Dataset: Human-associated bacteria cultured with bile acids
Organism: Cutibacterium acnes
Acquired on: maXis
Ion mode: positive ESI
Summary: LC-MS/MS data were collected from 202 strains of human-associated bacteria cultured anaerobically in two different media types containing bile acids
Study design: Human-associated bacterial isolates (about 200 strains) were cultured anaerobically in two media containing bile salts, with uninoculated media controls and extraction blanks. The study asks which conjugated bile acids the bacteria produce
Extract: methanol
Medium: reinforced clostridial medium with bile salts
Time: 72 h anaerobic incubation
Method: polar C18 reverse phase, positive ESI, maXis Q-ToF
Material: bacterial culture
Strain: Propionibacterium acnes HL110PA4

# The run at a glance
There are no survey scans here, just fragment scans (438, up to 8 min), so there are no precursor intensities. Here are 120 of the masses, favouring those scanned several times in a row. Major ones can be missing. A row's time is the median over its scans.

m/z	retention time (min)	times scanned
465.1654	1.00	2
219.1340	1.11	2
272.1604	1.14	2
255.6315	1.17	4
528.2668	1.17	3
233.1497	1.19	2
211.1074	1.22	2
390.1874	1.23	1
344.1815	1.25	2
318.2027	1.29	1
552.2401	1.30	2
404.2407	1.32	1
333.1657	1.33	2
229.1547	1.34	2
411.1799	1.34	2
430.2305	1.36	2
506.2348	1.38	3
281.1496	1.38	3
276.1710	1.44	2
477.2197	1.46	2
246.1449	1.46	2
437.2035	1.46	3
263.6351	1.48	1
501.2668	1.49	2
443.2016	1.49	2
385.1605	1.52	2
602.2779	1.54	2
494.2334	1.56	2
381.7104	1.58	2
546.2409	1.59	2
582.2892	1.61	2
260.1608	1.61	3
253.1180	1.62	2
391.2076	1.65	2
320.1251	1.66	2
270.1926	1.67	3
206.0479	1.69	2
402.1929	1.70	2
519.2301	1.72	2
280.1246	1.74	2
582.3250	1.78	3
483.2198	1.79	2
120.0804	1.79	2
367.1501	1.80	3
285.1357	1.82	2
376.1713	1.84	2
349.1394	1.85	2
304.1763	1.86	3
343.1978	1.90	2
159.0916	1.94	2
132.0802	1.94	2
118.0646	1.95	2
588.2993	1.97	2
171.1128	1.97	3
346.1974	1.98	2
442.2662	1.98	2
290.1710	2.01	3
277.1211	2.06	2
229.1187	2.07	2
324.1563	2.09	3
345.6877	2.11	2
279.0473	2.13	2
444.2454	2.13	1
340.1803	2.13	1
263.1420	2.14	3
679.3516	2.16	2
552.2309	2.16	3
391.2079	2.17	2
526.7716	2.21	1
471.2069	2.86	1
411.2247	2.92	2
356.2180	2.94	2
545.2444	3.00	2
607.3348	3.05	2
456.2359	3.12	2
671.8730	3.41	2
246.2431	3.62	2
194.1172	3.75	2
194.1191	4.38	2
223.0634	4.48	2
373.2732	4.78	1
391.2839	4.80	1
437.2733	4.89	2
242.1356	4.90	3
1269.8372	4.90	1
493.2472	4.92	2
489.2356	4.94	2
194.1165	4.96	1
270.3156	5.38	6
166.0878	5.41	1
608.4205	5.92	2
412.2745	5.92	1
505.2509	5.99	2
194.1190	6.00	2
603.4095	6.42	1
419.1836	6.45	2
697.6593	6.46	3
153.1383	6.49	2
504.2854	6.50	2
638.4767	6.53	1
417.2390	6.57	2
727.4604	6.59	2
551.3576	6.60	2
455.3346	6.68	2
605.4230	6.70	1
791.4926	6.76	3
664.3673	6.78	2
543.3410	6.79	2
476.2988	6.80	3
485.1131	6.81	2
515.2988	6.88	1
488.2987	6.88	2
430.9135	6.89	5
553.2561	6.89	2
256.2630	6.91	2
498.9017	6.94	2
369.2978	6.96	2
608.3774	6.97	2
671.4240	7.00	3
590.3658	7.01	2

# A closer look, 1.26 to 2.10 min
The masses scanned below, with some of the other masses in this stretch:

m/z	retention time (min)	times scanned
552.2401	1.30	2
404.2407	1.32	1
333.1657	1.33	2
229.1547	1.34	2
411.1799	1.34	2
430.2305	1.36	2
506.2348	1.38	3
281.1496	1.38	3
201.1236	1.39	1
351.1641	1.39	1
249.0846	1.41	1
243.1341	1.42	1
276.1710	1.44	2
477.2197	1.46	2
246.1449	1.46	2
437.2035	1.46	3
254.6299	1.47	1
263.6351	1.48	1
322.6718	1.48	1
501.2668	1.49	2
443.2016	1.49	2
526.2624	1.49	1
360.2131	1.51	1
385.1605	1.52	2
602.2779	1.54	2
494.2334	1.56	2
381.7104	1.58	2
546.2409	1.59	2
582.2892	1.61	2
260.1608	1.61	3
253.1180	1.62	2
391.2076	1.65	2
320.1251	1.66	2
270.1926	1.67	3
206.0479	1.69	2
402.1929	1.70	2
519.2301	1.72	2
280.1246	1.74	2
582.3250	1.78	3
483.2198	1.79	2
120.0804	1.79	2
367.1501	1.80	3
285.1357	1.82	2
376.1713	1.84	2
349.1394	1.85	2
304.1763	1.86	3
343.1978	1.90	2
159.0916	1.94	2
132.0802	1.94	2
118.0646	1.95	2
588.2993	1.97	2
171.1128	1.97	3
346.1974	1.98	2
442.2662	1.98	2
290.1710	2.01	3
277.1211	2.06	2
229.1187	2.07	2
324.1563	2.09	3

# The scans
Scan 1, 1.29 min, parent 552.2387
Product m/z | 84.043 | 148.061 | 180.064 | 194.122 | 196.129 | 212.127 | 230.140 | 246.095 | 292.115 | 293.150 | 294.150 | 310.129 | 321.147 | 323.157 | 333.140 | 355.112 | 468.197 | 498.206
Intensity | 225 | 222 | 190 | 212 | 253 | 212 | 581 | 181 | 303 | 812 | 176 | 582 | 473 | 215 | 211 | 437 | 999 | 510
Likely formula C22H37N3O13 ([M+H]+, ion C22H38N3O13+). A better scan would help confirm this. (p = 0.72).
Assigned peaks:
148.061 C5H10NO4+
196.129 C6H18N3O4+
212.127 C11H18NO3+
230.140 C11H20NO4+
293.150 C15H21N2O4+
294.150 C19H20NO2+
310.129 C15H20NO6+
333.140 C11H25O11+
468.197 C21H30N3O9+
498.206 C22H32N3O10+ (loss of 3 H2O)

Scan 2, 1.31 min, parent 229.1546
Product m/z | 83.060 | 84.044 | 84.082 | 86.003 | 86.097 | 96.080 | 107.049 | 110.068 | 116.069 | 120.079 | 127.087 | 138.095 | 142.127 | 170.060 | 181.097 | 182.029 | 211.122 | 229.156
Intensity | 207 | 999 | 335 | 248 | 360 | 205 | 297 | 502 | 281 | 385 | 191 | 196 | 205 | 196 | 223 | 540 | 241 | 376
Tentative composition C11H21N2O3+. A better scan would help confirm this.

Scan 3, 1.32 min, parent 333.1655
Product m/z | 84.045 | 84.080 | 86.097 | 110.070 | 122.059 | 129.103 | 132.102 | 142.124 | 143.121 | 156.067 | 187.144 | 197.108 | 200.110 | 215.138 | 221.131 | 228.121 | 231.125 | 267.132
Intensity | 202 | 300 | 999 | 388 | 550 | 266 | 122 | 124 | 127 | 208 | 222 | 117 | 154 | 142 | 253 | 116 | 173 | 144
Tentative composition C14H25N2O7+. This ion alone may not settle the call. (p = 0.63).
Assigned peaks:
84.045 C4H6NO+
86.097 C5H12N+
122.059 C7H8NO+
129.103 C6H13N2O+
132.102 C6H14NO2+
187.144 C9H19N2O2+
197.108 C13H13N2+
215.138 C10H19N2O3+

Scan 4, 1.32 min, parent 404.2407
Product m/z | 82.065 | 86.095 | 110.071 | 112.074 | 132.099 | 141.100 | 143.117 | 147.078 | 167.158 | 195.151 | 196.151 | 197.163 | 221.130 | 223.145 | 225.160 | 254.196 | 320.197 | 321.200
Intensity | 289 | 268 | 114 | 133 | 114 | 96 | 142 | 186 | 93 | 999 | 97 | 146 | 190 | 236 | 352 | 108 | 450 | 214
Composition C18H34N3O7+; not identified further. A better scan would help confirm this.

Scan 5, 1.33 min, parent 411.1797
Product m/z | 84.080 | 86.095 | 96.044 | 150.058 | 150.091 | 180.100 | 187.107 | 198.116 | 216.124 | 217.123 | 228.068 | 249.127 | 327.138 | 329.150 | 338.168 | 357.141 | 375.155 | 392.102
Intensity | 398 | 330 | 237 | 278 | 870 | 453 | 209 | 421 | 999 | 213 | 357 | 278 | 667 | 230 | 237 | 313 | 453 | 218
Likely formula C16H30N2O8S ([M+H]+, ion C16H31N2O8S+). A better scan would help confirm this. (p = 0.82).
Ranked candidates for C16H30N2O8S [M+H]+:
0.08 CSCCC(NC(=O)C(NCC(=O)C(O)C(O)C(O)CO)C(C)C)C(=O)O (in silico)
0.03 CSCCC(NC(=O)C(NCC1(O)OCC(O)C(O)C1O)C(C)C)C(=O)O (in silico)
0.89 none of these
Assigned peaks:
84.080 C5H10N+
96.044 C5H6NO+
150.058 C5H12NO2S+
150.091 C9H12NO+
187.107 C8H15N2O3+
198.116 C13H14N2+•
216.124 C10H18NO4+
217.123 C14H17O2+
249.127 C10H21N2O3S+
327.138 C15H23N2O4S+

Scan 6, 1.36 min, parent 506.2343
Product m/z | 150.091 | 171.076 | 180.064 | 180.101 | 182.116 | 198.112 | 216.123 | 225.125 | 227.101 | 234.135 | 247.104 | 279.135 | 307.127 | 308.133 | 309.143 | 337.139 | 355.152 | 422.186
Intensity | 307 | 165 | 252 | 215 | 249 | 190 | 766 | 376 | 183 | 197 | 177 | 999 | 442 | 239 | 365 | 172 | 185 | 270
Likely formula C21H35N3O11 ([M+H]+, ion C21H36N3O11+). (p = 0.73).
Ranked candidates for C21H35N3O11 [M+H]+:
0.13 CC(C)C(NCC(=O)C(O)C(O)C(O)CO)C(=O)NC(CCC(=O)O)C(=O)N1CCCC1C(=O)O (in silico)
0.87 none of these
Assigned peaks:
150.091 C9H12NO+
171.076 C7H11N2O3+
180.101 C10H14NO2+
198.112 C10H16NO3+
216.123 C10H18NO4+
225.125 C14H15N3+•
227.101 C10H15N2O4+
234.135 C10H20NO5+
279.135 C14H19N2O4+
308.133 C12H22NO8+
309.143 C15H21N2O5+

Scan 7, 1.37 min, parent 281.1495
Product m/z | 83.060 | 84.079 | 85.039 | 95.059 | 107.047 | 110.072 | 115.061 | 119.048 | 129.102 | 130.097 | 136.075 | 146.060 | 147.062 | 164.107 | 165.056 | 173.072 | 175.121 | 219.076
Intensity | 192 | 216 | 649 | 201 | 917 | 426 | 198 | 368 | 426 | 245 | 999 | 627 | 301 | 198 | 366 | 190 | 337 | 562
Tentative composition C14H21N2O4+.

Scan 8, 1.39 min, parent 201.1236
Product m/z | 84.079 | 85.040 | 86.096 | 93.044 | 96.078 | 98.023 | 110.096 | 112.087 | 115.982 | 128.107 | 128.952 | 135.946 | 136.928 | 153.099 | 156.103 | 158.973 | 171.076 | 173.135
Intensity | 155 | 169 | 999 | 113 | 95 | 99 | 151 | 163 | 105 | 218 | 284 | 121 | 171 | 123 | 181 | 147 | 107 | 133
Tentative composition C9H17N2O3+. (p = 0.80).
Ranked candidates for C9H16N2O3 [M+H]+:
0.08 CC(C)CC1N=C(O)C(CO)N=C1O
0.04 CC(C)CC1(C(N)=O)CC(C(=O)O)N1 (in silico)
0.88 none of these
Assigned peaks:
85.040 C3H5N2O+
86.096 C5H12N+
98.023 C4H4NO2+
110.096 C7H12N+ (loss of C2H5NO3)
128.107 C7H14NO+ (loss of C2H3NO2)
156.103 C8H14NO2+ (loss of CH3NO)
171.076 C7H11N2O3+ (loss of C2H6)

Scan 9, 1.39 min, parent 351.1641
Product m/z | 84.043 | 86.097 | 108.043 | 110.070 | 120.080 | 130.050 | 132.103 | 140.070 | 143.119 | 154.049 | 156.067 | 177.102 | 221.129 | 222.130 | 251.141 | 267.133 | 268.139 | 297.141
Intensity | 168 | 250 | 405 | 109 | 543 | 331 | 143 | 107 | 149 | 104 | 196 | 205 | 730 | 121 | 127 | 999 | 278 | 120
Likely formula C14H24N4O5 ([M+Na]+, ion C14H24N4NaO5+). This ion alone may not settle the call. (p = 0.73).
Assigned peaks:
86.097 C5H12N+
108.043 C4H4N4+•
120.080 C8H10N+
130.050 C5H8NO3+
140.070 C7H10NO2+
143.119 C7H15N2O+
154.049 C7H8NO3+
156.067 C8H9N2Na+•
177.102 C10H13N2O+
221.129 C12H17N2O2+
267.133 C13H19N2O4+ (loss of CH5N2NaO)
297.141 C12H22N2NaO5+ (loss of C2H2N2)

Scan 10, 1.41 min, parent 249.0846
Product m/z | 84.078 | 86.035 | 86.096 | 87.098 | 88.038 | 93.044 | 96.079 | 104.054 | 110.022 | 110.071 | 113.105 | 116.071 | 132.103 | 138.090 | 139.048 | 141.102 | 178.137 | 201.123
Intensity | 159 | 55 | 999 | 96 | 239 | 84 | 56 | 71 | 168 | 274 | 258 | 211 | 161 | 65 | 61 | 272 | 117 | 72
Likely formula C10H14N2O4 ([M+Na]+, ion C10H14N2NaO4+). A better scan would help confirm this. (p = 0.73).
Ranked candidates for C10H14N2O4 [M+Na]+:
0.28 Carbidopa, CC(Cc1ccc(O)c(O)c1)(NN)C(=O)O
0.08 Porphobilinogen, NCc1[nH]cc(CCC(=O)O)c1CC(=O)O
0.64 none of these
Assigned peaks:
86.096 C5H12N+
93.044 C5H5N2+
96.079 C4H11NNa+
110.022 C3H5NNaO2+
116.071 C5H10NO2+
139.048 C4H8N2NaO2+
141.102 C7H13N2O+

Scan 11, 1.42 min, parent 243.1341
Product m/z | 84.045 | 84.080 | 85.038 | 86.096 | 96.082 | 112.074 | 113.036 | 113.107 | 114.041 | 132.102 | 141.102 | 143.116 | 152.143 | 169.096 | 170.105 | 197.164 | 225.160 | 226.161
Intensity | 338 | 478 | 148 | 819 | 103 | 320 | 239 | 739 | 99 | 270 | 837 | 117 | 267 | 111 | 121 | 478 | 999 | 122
Likely formula C11H18N2O4 ([M+H]+, ion C11H19N2O4+). (p = 0.88). Likely class: Carboxylic acids and derivatives.
Assigned peaks:
84.045 C4H6NO+
84.080 C5H10N+
86.096 C5H12N+
113.107 C6H13N2+
132.102 C6H14NO2+
141.102 C7H13N2O+
152.143 C10H18N+ (loss of CHNO4)
169.096 C8H13N2O2+ (loss of C3H6O2)

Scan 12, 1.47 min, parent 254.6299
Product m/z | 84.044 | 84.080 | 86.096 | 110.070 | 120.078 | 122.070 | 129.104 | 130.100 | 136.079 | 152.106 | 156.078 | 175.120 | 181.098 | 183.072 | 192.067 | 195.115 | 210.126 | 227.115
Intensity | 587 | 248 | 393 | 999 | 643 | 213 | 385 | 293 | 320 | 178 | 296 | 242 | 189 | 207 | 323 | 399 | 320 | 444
No confident match or formula.

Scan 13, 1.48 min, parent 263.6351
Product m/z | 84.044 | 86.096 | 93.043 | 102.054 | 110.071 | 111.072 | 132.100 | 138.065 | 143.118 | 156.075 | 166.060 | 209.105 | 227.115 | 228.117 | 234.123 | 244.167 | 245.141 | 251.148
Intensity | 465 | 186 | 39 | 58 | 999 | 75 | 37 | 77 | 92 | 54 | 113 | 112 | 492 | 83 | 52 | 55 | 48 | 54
Unknown.

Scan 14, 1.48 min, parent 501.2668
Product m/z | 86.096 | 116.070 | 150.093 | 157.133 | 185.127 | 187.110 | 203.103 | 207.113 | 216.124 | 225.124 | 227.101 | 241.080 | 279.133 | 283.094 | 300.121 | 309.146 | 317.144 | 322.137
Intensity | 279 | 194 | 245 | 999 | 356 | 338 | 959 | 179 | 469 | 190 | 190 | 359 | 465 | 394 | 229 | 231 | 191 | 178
Likely formula C21H36N6O8 ([M+H]+, ion C21H37N6O8+). (p = 0.85).
Assigned peaks:
86.096 C5H12N+
116.070 C5H10NO2+
157.133 C8H17N2O+
187.110 C11H13N3+•
207.113 C11H15N2O2+
225.124 C11H17N2O3+
279.133 C14H19N2O4+
300.121 C14H20O7+•
309.146 C15H21N2O5+
317.144 C12H21N4O6+
322.137 C10H20N5O7+

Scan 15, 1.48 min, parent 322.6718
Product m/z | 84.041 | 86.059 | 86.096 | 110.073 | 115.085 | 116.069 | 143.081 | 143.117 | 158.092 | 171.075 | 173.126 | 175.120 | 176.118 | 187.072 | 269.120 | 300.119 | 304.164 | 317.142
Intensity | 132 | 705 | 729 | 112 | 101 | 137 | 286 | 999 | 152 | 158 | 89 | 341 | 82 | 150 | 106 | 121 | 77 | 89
By mass alone: 86.096 C5H12N+, 86.059 C4H8NO+. Commonly read as 86.096 (leucine or isoleucine immonium), though other structures fit.

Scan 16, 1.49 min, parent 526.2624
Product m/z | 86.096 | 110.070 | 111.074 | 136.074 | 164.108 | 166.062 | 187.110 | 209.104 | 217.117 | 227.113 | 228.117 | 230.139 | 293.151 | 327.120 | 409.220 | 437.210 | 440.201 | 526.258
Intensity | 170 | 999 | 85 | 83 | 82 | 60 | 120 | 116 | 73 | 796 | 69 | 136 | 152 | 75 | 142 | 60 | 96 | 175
[M+H]+ of C22H35N7O8; a weak lead is CC(C)CC(NC(=O)CNC(=O)C(N)CCC(=O)O)C(=O)NC(Cc1cnc[nH]1)C(=O)NC(C)C(=O)O or something close to it. (p = 0.51). Likely class: Polypeptides.
Ranked candidates for C22H35N7O8 [M+H]+:
0.13 CC(C)CC(NC(=O)CNC(=O)C(N)CCC(=O)O)C(=O)NC(Cc1cnc[nH]1)C(=O)NC(C)C(=O)O
0.87 none of these
Assigned peaks:
86.096 C5H12N+
110.070 C5H8N3+
164.108 C10H14NO+
166.062 C7H8N3O2+
187.110 C11H13N3+•
209.104 C9H13N4O2+
293.151 C15H21N2O4+
327.120 C14H19N2O7+
409.220 C18H29N6O5+
526.258 C22H36N7O8+ precursor

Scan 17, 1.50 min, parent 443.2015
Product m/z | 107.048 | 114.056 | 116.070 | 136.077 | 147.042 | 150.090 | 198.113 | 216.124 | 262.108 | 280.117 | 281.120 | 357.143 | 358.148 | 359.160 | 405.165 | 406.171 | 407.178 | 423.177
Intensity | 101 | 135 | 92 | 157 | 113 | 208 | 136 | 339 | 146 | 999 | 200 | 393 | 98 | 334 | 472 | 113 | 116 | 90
Likely formula C20H30N2O9 ([M+H]+, ion C20H31N2O9+). (p = 0.71).
Ranked candidates for C20H30N2O9 [M+H]+:
0.06 CC(C)C(NC(=O)C(Cc1ccc(O)cc1)NCC(=O)C(O)C(O)C(O)CO)C(=O)O (in silico)
0.05 CC(C)C(NC(=O)C(Cc1ccc(O)cc1)NCC1(O)OC(CO)C(O)C1O)C(=O)O (in silico)
0.89 none of these
Assigned peaks:
114.056 C5H8NO2+
116.070 C5H10NO2+
198.113 C10H16NO3+
216.124 C10H18NO4+
262.108 C14H16NO4+
280.117 C14H18NO5+
357.143 C19H21N2O5+
359.160 C19H23N2O5+

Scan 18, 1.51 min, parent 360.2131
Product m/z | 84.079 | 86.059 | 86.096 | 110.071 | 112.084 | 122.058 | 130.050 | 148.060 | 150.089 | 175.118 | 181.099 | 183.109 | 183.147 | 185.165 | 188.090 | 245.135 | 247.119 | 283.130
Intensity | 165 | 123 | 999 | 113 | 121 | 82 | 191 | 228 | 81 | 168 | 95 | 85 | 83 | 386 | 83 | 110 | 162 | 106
Likely formula C16H29N3O6 ([M+H]+, ion C16H30N3O6+). (p = 0.70).
Ranked candidates for C16H29N3O6 [M+H]+:
0.12 Ile-Val-Glu, CCC(C)C(N)C(=O)NC(C(=O)NC(CCC(=O)O)C(=O)O)C(C)C
0.11 Leu-Val-Glu, CC(C)CC(N)C(=O)NC(C(=O)NC(CCC(=O)O)C(=O)O)C(C)C
0.07 Val-Ile-Glu, CCC(C)C(NC(=O)C(N)C(C)C)C(=O)NC(CCC(=O)O)C(=O)O
0.07 Val-Leu-Glu, CC(C)CC(NC(=O)C(N)C(C)C)C(=O)NC(CCC(=O)O)C(=O)O
0.04 CCCC(NC(=O)C(N)CC(C)C)C(=O)NC(CCC(=O)O)C(=O)O (in silico)
0.59 none of these
Assigned peaks:
86.059 C4H8NO+
86.096 C5H12N+
110.071 C5H8N3+
130.050 C5H8NO3+
148.060 C5H10NO4+
185.165 C10H21N2O+
247.119 C11H19O6+
283.130 C13H19N2O5+

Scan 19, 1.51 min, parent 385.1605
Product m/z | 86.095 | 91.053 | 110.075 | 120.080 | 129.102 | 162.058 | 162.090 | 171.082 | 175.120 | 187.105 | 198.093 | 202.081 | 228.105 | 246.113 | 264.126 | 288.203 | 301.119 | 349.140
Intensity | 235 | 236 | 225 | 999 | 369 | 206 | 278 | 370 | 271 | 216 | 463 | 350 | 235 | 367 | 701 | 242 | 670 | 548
Tentative composition C17H25N2O8+. A better scan would help confirm this.

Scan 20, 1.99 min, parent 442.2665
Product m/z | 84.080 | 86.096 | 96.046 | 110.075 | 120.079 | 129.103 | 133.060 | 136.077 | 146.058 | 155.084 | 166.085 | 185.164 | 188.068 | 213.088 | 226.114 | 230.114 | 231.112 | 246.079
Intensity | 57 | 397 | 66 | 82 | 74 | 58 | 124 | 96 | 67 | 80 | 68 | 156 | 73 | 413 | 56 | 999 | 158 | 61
Tentative composition C20H36N5O6+. (p = 0.52).
Assigned peaks:
84.080 C5H10N+
86.096 C5H12N+
129.103 C6H13N2O+
133.060 C4H9N2O3+
185.164 C10H21N2O+
213.088 C9H13N2O4+
226.114 C5H16N5O5+
230.114 C9H16N3O4+
231.112 C13H15N2O2+

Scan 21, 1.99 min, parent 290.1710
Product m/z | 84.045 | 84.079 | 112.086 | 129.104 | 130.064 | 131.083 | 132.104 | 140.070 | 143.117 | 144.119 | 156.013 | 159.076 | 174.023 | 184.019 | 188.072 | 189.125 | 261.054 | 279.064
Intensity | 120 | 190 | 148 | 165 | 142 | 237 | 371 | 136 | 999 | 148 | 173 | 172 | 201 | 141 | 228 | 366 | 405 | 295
Composition C12H24N3O5+; not identified further. A better scan would help confirm this.

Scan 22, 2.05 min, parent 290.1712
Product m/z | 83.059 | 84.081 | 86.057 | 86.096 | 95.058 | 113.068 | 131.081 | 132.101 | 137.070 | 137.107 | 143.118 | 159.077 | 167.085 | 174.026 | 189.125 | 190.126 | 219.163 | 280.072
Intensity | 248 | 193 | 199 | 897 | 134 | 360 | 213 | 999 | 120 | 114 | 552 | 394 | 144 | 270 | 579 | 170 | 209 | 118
Likely formula C12H23N3O5 ([M+H]+, ion C12H24N3O5+). (p = 0.76).
Ranked candidates for C12H23N3O5 [M+H]+:
0.13 Gly-Thr-Leu, CC(C)CC(NC(=O)C(NC(=O)CN)C(C)O)C(=O)O
0.10 Thr-Gly-Leu, CC(C)CC(NC(=O)CNC(=O)C(N)C(C)O)C(=O)O
0.07 Thr-Gly-Ile, CCC(C)C(NC(=O)CNC(=O)C(N)C(C)O)C(=O)O
0.03 CC(C)CC(NC(=O)C(CCO)NC(=O)CN)C(=O)O (in silico)
0.67 none of these
Assigned peaks:
84.081 C5H10N+
86.096 C5H12N+
131.081 C5H11N2O2+
132.101 C6H14NO2+
137.070 C7H9N2O+
137.107 C8H13N2+
143.118 C7H15N2O+
159.077 C6H11N2O3+
174.026 C5H6N2O5+•
189.125 C11H15N3+•

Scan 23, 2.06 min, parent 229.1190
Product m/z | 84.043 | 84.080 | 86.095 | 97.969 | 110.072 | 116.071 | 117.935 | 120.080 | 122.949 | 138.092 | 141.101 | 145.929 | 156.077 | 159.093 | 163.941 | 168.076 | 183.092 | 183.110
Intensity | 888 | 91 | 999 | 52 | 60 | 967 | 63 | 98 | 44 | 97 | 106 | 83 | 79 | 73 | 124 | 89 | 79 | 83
Composition C10H17N2O4+; not identified further. A better scan would help confirm this.

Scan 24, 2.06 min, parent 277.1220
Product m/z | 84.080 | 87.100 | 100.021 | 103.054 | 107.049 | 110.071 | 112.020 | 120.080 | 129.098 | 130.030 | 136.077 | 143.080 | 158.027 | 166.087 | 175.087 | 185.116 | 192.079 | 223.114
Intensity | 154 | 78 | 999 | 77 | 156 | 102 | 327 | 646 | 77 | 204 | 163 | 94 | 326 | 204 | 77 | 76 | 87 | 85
By mass alone: 120.080 C8H10N+, 103.054 C8H7+, 84.080 C5H10N+. Commonly read as 120.080 (phenylalanine immonium), 84.080 (lysine or pipecolate immonium), though other structures fit.

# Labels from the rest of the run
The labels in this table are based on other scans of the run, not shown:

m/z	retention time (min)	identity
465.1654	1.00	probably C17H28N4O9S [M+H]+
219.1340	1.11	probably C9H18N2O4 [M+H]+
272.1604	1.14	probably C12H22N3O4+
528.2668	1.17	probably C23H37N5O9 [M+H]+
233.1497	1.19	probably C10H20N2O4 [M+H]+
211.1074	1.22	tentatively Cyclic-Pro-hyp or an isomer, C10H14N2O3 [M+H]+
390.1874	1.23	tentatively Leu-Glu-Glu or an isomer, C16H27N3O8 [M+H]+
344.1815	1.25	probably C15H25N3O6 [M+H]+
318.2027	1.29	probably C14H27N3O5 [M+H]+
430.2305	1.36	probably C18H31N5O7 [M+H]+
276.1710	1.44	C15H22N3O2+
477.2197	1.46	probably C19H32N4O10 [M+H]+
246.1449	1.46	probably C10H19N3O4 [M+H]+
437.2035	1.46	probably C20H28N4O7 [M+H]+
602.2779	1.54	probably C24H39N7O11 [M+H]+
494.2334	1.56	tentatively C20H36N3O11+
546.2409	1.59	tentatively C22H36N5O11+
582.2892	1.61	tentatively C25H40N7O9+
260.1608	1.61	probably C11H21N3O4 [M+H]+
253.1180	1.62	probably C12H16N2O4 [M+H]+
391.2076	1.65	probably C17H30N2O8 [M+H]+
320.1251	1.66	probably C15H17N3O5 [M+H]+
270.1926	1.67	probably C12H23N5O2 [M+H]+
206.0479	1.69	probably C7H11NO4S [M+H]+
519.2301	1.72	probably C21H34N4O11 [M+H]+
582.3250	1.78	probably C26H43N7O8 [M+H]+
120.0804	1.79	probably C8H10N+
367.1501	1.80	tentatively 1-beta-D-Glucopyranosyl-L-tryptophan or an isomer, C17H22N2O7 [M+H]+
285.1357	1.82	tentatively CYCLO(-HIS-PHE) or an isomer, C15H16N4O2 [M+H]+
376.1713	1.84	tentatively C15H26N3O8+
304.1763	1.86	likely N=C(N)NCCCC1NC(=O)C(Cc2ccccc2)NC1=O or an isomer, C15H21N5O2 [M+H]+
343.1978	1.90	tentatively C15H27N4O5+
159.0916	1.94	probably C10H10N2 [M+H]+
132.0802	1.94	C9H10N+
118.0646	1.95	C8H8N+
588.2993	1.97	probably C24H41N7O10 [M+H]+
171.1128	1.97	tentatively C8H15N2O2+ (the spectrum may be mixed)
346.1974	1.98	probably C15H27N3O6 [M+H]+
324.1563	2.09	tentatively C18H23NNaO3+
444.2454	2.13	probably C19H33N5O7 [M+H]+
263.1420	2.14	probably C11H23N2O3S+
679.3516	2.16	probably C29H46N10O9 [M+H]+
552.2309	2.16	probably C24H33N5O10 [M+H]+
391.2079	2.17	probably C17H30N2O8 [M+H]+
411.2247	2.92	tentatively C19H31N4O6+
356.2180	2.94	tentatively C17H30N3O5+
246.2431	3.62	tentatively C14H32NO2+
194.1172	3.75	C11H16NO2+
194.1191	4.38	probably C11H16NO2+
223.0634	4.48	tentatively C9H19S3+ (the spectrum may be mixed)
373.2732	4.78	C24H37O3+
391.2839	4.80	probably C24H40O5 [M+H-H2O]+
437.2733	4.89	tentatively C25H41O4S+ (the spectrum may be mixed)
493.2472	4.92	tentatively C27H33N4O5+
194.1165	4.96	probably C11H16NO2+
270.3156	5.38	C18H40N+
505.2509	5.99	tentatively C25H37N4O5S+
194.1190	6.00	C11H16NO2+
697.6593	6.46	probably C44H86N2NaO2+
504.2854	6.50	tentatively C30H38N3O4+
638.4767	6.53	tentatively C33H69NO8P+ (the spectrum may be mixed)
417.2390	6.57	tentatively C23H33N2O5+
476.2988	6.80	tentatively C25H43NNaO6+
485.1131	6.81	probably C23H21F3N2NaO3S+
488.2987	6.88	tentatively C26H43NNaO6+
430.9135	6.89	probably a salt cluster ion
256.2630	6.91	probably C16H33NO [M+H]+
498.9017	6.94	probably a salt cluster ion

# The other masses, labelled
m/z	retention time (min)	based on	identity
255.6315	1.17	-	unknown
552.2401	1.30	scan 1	probably C22H37N3O13 [M+H]+
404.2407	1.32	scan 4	probably C18H34N3O7+
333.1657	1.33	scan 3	tentatively C14H25N2O7+
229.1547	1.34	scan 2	tentatively C11H21N2O3+
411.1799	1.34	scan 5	probably C16H30N2O8S [M+H]+
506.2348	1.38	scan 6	probably C21H35N3O11 [M+H]+
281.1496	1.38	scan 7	tentatively C14H21N2O4+
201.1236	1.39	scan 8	tentatively C9H17N2O3+
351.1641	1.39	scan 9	probably C14H24N4O5 [M+Na]+
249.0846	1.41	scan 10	probably C10H14N2O4 [M+Na]+
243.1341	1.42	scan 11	probably C11H18N2O4 [M+H]+
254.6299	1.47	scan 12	unknown
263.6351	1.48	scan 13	unknown
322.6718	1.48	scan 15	unknown
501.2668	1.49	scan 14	probably C21H36N6O8 [M+H]+
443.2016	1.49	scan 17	probably C20H30N2O9 [M+H]+
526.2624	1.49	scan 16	tentatively CC(C)CC(NC(=O)CNC(=O)C(N)CCC(=O)O)C(=O)NC(Cc1cnc[nH]1)C(=O)NC(C)C(=O)O or an isomer, C22H35N7O8 [M+H]+
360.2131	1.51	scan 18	probably C16H29N3O6 [M+H]+
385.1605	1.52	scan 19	tentatively C17H25N2O8+
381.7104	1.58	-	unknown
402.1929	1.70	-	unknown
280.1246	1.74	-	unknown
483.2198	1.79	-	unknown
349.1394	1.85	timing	probably [M+H-H2O]+ of the molecule that gives 367.1501 (tentatively 1-beta-D-Glucopyranosyl-L-tryptophan or an isomer)
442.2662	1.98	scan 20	tentatively C20H36N5O6+
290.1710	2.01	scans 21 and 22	probably C12H23N3O5 [M+H]+
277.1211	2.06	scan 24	unknown
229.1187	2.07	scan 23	probably C10H17N2O4+
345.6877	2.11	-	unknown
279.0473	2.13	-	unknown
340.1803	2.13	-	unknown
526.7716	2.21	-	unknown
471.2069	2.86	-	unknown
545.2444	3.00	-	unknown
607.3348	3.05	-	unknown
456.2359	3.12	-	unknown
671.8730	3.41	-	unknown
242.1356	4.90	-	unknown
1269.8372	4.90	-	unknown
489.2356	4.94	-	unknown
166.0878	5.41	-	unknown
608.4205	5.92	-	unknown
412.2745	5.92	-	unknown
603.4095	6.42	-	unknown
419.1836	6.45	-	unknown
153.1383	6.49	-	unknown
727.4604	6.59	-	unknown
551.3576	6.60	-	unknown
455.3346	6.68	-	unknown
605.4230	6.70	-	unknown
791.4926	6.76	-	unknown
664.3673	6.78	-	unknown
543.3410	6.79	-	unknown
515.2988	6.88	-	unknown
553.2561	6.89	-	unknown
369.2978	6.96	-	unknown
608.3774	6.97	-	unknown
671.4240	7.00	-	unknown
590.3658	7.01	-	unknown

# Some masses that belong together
- At 1.80 min, 2 masses probably come from one molecule, tentatively 1-beta-D-Glucopyranosyl-L-tryptophan or an isomer (C17H22N2O7): 367.1501 [M+H]+ and 349.1394 [M+H-H2O]+.